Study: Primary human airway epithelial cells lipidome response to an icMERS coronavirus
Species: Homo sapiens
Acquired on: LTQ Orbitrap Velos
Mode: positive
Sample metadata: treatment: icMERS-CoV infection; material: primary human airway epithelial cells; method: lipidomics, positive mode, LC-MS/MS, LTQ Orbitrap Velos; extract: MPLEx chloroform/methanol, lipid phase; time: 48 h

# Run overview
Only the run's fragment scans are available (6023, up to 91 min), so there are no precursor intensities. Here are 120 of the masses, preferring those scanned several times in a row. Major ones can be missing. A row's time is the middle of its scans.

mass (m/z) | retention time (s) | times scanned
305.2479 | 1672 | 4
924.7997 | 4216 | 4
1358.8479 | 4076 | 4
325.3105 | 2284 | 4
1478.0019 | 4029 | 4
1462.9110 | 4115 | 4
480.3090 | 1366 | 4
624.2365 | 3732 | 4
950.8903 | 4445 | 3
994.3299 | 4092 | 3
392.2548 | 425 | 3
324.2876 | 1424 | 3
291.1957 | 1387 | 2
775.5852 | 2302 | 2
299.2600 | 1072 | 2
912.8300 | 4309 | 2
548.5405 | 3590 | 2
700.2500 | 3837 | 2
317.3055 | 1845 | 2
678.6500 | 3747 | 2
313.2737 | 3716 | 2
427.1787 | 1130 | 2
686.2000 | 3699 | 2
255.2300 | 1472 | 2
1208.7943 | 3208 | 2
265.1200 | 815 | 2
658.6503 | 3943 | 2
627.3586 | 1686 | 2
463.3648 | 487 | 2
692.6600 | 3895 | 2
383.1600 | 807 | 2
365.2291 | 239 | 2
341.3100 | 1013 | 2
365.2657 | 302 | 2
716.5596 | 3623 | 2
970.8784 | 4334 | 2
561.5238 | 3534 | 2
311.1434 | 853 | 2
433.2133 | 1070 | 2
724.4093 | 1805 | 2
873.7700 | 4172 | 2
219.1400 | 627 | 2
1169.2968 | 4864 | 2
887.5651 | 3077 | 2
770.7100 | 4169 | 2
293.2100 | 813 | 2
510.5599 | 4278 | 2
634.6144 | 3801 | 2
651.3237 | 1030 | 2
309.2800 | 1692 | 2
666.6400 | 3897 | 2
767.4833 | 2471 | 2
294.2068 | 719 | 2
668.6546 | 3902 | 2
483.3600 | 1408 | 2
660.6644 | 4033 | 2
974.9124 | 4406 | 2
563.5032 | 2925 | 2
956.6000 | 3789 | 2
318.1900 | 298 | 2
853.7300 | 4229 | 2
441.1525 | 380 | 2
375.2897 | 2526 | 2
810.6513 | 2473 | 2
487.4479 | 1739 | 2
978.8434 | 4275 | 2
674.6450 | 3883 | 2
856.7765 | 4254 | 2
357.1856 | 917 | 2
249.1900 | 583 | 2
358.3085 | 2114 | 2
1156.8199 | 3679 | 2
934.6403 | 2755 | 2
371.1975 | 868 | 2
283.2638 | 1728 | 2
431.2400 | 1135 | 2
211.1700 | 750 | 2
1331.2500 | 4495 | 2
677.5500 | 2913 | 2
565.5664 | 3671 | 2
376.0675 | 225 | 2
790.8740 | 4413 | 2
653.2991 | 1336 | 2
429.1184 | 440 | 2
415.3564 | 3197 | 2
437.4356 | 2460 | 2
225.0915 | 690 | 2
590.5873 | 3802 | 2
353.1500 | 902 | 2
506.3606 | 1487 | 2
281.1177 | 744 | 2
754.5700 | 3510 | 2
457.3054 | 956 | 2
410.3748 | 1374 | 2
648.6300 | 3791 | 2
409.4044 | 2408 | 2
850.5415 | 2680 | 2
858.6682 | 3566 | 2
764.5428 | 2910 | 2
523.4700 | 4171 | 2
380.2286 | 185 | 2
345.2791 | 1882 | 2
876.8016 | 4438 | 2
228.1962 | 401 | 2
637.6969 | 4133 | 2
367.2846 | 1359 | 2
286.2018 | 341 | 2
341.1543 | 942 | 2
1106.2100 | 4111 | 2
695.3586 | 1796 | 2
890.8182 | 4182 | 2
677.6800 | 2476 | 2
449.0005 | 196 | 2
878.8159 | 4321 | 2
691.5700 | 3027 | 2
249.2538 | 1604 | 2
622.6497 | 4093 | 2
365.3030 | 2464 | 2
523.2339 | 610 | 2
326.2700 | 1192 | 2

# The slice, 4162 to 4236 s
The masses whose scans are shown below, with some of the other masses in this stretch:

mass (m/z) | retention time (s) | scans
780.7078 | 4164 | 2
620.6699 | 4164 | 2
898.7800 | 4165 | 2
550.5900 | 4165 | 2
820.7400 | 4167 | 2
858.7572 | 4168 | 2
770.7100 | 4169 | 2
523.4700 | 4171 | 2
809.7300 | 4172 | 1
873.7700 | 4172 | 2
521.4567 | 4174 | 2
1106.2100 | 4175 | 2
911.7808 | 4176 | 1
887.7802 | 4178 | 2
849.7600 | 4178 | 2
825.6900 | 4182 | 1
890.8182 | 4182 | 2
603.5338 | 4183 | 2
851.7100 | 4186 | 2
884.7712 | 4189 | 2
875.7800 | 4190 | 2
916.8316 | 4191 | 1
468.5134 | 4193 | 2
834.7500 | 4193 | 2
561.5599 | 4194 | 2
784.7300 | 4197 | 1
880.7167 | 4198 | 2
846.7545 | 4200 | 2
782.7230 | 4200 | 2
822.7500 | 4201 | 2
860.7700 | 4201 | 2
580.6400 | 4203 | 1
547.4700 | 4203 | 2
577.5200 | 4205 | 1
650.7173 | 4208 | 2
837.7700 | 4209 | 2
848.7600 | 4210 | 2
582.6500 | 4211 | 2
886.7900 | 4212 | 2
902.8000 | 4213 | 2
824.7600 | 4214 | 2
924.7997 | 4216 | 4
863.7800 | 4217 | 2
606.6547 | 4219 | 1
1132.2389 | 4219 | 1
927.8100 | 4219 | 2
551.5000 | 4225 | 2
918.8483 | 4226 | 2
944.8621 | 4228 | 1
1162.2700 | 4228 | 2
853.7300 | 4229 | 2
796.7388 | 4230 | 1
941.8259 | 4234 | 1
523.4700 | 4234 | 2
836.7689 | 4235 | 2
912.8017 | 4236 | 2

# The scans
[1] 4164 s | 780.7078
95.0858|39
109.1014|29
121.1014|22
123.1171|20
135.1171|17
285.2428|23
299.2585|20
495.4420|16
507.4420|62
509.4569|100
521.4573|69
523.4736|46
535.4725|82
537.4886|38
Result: Fragments: 535.4725 C34H63O4+, 521.4573 C33H61O4+, 509.4569 C32H61O4+, 507.4420 C32H59O4+. Lipid: TG 45:1 (C48H90O6, [M+NH4]+). Only the total of carbons and double bonds is known.

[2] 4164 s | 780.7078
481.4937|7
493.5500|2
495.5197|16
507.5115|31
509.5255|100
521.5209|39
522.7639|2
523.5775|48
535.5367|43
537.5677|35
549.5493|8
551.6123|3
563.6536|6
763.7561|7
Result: The ion is C48H94NO6+. A better scan would help confirm this.

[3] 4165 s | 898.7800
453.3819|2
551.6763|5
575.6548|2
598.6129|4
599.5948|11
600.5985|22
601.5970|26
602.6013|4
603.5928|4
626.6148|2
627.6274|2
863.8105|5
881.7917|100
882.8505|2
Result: Best ion formula, uncertain: C57H102NO6+. The selected precursor is its M+2 isotope peak.

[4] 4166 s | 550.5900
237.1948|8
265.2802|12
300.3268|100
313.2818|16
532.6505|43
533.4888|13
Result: The ion is C37H76NO+. A better scan would help confirm this. (p = 0.95)

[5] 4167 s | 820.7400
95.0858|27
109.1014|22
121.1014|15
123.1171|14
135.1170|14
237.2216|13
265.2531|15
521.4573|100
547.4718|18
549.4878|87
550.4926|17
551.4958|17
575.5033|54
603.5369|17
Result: Fragments: 575.5033 C37H67O4+, 549.4878 C35H65O4+, 521.4573 C33H61O4+, 95.0858 C7H11+. triacylglycerol; TG 48:2; C51H94O6; [M+NH4]+.

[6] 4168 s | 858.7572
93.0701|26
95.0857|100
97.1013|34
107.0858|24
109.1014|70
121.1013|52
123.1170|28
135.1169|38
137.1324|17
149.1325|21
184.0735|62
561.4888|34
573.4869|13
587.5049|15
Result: Assigned product ions: 135.1169 C10H15+, 121.1013 C9H13+, 109.1014 C8H13+, 95.0857 C7H11+. [M+NH4]+ of TG 51:4, C54H96O6 (rule-based lipid annotation). Only the total of carbons and double bonds is known.

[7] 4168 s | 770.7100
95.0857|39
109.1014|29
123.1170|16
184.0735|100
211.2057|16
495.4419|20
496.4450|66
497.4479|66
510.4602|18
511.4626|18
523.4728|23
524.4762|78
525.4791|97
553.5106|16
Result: Small ions: 123.1170 C9H15+, 109.1014 C8H13+, 95.0857 C7H11+.

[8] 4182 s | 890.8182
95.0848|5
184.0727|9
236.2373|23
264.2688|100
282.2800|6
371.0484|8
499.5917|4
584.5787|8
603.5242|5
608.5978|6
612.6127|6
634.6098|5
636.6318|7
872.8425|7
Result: Assigned product ions: 264.2688 C18H34N+, 236.2373 C16H30N+. The ion is C56H108NO6+. (p = 0.94)

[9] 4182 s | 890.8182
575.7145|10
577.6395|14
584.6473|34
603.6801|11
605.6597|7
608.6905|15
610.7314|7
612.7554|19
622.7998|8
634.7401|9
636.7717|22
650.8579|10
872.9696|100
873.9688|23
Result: Peaks explained: 605.6597 C42H85O+, 603.6801 C43H87+. Best ion formula, uncertain: C56H108NO6+.

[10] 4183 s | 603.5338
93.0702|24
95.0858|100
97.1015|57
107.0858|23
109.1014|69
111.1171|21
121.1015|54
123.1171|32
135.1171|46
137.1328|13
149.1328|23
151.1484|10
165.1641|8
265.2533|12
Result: Ion C39H71O4+, likely [M+H-H2O]+ of C39H72O5; structure open. (p = 0.96) Likely class: Glycerolipids.

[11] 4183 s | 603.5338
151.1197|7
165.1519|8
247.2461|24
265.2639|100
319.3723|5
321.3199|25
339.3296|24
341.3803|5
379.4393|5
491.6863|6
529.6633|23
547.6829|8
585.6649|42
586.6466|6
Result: The ion is C39H71O4+. A better scan would help confirm this.

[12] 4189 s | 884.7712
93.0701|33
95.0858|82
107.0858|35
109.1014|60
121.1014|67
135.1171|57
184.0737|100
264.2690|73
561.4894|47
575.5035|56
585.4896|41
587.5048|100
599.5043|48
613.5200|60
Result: Assigned ions: 587.5048 C38H67O4+, 95.0858 C7H11+. Precursor ion composition C56H102NO6+; no structure assigned.

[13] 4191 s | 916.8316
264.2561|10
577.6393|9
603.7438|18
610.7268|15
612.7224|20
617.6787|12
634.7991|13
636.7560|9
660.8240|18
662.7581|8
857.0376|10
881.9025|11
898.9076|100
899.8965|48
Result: Best ion formula, uncertain: C58H110NO6+.

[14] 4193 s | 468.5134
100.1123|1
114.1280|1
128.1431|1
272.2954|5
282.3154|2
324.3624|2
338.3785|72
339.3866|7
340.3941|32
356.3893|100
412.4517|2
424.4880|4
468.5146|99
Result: Fragments: 356.3893 C23H50NO+, 340.3941 C23H50N+, 338.3785 C23H48N+. Ion C31H66NO+, likely [M]+ of C31H66NO; structure open. (p = 0.85)

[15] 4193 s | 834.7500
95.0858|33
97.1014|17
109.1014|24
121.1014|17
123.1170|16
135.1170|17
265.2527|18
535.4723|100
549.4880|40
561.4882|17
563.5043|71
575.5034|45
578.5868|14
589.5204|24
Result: Fragment formulas: 575.5034 C37H67O4+, 563.5043 C36H67O4+, 535.4723 C34H63O4+. Lipid: TG 49:2 (C52H96O6, [M+NH4]+).

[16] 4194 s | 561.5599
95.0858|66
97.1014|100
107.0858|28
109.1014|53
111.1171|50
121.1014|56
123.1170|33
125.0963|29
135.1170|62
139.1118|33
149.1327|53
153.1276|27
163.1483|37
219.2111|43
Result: Fragment formulas: 97.1014 C7H13+, 95.0858 C7H11+. Best ion formula, uncertain: C38H73O2+. (p = 0.67)

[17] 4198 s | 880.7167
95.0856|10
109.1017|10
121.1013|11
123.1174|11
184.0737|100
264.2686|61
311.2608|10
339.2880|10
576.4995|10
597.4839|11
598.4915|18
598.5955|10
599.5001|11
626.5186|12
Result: Fragments: 264.2686 C18H34N+, 184.0737 C5H15NO4P+, 121.1013 C9H13+. Level 3: PC O-44:4 | C52H98NO7P | [M+H]+.

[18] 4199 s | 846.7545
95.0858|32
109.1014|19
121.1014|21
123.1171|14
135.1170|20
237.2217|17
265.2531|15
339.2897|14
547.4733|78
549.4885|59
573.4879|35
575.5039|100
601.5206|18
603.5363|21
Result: Fragment formulas: 575.5039 C37H67O4+, 549.4885 C35H65O4+, 547.4733 C35H63O4+. [M+NH4]+ of TG 50:3, C53H96O6 (rule-based lipid annotation).

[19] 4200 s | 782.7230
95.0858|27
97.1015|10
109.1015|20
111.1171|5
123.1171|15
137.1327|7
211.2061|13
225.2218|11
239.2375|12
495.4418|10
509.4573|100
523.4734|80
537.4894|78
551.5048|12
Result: Assigned ions: 537.4894 C34H65O4+, 523.4734 C33H63O4+, 509.4573 C32H61O4+, 95.0858 C7H11+. Lipid: TG 45:0 (C48H92O6, [M+NH4]+). Sum composition; the individual chains are not resolved.

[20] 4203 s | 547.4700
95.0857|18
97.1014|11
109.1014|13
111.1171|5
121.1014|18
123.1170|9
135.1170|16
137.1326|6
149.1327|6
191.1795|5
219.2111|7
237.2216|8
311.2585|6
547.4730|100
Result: Assigned product ions: 135.1170 C10H15+, 121.1014 C9H13+, 109.1014 C8H13+, 95.0857 C7H11+. The ion is C35H63O4+. (p = 0.97) Likely class: Glycerolipids.

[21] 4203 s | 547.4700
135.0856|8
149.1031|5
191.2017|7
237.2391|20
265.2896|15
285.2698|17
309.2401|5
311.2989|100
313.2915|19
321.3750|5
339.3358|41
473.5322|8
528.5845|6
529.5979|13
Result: The ion is C35H63O4+. A better scan would help confirm this.

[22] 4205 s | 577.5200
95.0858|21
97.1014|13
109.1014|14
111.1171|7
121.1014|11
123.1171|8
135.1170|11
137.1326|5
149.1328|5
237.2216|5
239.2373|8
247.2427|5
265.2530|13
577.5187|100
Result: Fragment formulas: 265.2530 C18H33O+, 109.1014 C8H13+, 95.0858 C7H11+. The ion is C37H69O4+. (p = 1.00) Likely class: Glycerolipids.

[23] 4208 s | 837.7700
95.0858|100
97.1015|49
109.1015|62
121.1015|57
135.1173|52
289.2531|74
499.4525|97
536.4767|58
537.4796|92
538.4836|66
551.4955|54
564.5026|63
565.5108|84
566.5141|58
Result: Small ions: 135.1173 C10H15+, 121.1015 C9H13+, 109.1015 C8H13+, 97.1015 C7H13+, 95.0858 C7H11+. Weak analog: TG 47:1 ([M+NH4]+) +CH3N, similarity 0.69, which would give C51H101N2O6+.

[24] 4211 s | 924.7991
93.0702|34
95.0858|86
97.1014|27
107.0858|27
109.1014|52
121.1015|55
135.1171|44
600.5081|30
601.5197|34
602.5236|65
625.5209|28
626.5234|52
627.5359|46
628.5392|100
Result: Peaks explained: 627.5359 C41H71O4+, 601.5197 C39H69O4+, 135.1171 C10H15+, 121.1015 C9H13+, 109.1014 C8H13+, 95.0858 C7H11+. Lipid: TG 56:6 (C59H102O6, [M+NH4]+).

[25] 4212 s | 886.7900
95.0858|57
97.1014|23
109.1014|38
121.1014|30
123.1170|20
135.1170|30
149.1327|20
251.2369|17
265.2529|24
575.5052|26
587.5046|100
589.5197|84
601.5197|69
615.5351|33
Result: Assigned ions: 601.5197 C39H69O4+, 589.5197 C38H69O4+, 587.5046 C38H67O4+. Level 3: TG 53:4 | C56H100O6 | [M+NH4]+. Sum composition; the individual chains are not resolved.

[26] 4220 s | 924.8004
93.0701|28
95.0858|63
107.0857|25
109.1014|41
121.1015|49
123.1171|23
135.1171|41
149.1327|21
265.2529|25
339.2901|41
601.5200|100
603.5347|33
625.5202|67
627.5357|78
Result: Fragment formulas: 627.5357 C41H71O4+, 625.5202 C41H69O4+, 601.5200 C39H69O4+. Level 3: TG 56:6 | C59H102O6 | [M+NH4]+.

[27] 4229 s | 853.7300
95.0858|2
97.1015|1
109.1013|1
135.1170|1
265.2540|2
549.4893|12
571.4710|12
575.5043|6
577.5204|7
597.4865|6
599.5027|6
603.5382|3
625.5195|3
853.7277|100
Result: Assigned product ions: 625.5195 C39H70NaO4+, 603.5382 C39H71O4+, 597.4865 C37H66NaO4+, 95.0858 C7H11+. Best ion formula, uncertain: C53H98NaO6+.

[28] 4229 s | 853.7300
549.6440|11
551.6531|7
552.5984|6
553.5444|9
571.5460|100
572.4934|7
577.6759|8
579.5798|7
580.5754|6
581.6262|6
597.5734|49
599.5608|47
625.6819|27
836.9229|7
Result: Best ion formula, uncertain: C53H98NaO6+.

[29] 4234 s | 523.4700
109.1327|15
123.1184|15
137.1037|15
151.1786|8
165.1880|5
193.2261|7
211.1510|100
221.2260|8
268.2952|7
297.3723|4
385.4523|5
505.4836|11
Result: The ion is C33H63O4+. A better scan would help confirm this.

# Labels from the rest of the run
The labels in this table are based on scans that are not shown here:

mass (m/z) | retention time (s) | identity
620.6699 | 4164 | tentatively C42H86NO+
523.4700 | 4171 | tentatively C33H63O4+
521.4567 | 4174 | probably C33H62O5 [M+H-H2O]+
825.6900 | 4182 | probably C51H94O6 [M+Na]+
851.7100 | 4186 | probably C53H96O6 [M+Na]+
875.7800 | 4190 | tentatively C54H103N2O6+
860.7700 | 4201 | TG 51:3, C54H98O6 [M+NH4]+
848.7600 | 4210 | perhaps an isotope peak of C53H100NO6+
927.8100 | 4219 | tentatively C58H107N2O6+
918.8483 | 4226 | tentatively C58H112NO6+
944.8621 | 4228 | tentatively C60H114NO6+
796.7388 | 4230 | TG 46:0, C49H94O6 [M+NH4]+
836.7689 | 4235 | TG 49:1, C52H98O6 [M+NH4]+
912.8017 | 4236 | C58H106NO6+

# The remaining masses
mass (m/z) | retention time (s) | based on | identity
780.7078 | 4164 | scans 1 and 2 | TG 45:1, C48H90O6 [M+NH4]+
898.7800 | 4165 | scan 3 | perhaps an isotope peak of C57H102NO6+
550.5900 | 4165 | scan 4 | probably C37H76NO+
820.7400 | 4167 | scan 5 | TG 48:2, C51H94O6 [M+NH4]+
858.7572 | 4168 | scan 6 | TG 51:4, C54H96O6 [M+NH4]+
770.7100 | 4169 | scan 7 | unlabelled
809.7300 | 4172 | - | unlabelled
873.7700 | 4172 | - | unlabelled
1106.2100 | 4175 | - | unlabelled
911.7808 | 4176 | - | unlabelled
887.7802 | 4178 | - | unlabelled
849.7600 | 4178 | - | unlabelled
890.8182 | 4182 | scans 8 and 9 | C56H108NO6+
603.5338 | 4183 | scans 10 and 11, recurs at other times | probably C39H72O5 [M+H-H2O]+ (perhaps background, or a peak's tail)
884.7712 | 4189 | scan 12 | C56H102NO6+
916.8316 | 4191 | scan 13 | tentatively C58H110NO6+
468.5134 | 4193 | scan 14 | probably C31H66NO [M]+
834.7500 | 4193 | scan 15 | TG 49:2, C52H96O6 [M+NH4]+
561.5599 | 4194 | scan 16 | tentatively C38H73O2+
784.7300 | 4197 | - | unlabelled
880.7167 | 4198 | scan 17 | PC O-44:4, C52H98NO7P [M+H]+
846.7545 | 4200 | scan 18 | TG 50:3, C53H96O6 [M+NH4]+
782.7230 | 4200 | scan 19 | TG 45:0, C48H92O6 [M+NH4]+
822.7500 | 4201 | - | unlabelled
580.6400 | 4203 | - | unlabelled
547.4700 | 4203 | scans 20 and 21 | C35H63O4+
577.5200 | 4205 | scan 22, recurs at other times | C37H69O4+ (perhaps background, or a peak's tail)
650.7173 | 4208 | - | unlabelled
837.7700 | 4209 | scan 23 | unlabelled
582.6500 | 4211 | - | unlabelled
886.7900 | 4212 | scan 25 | TG 53:4, C56H100O6 [M+NH4]+
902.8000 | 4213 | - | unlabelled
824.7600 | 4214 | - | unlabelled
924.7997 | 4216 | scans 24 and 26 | TG 56:6, C59H102O6 [M+NH4]+
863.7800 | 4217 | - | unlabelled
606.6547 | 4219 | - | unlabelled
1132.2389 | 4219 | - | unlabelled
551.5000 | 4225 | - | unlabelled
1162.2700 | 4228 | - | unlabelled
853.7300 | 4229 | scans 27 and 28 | tentatively C53H98NaO6+
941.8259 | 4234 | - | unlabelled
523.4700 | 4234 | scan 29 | probably C33H63O4+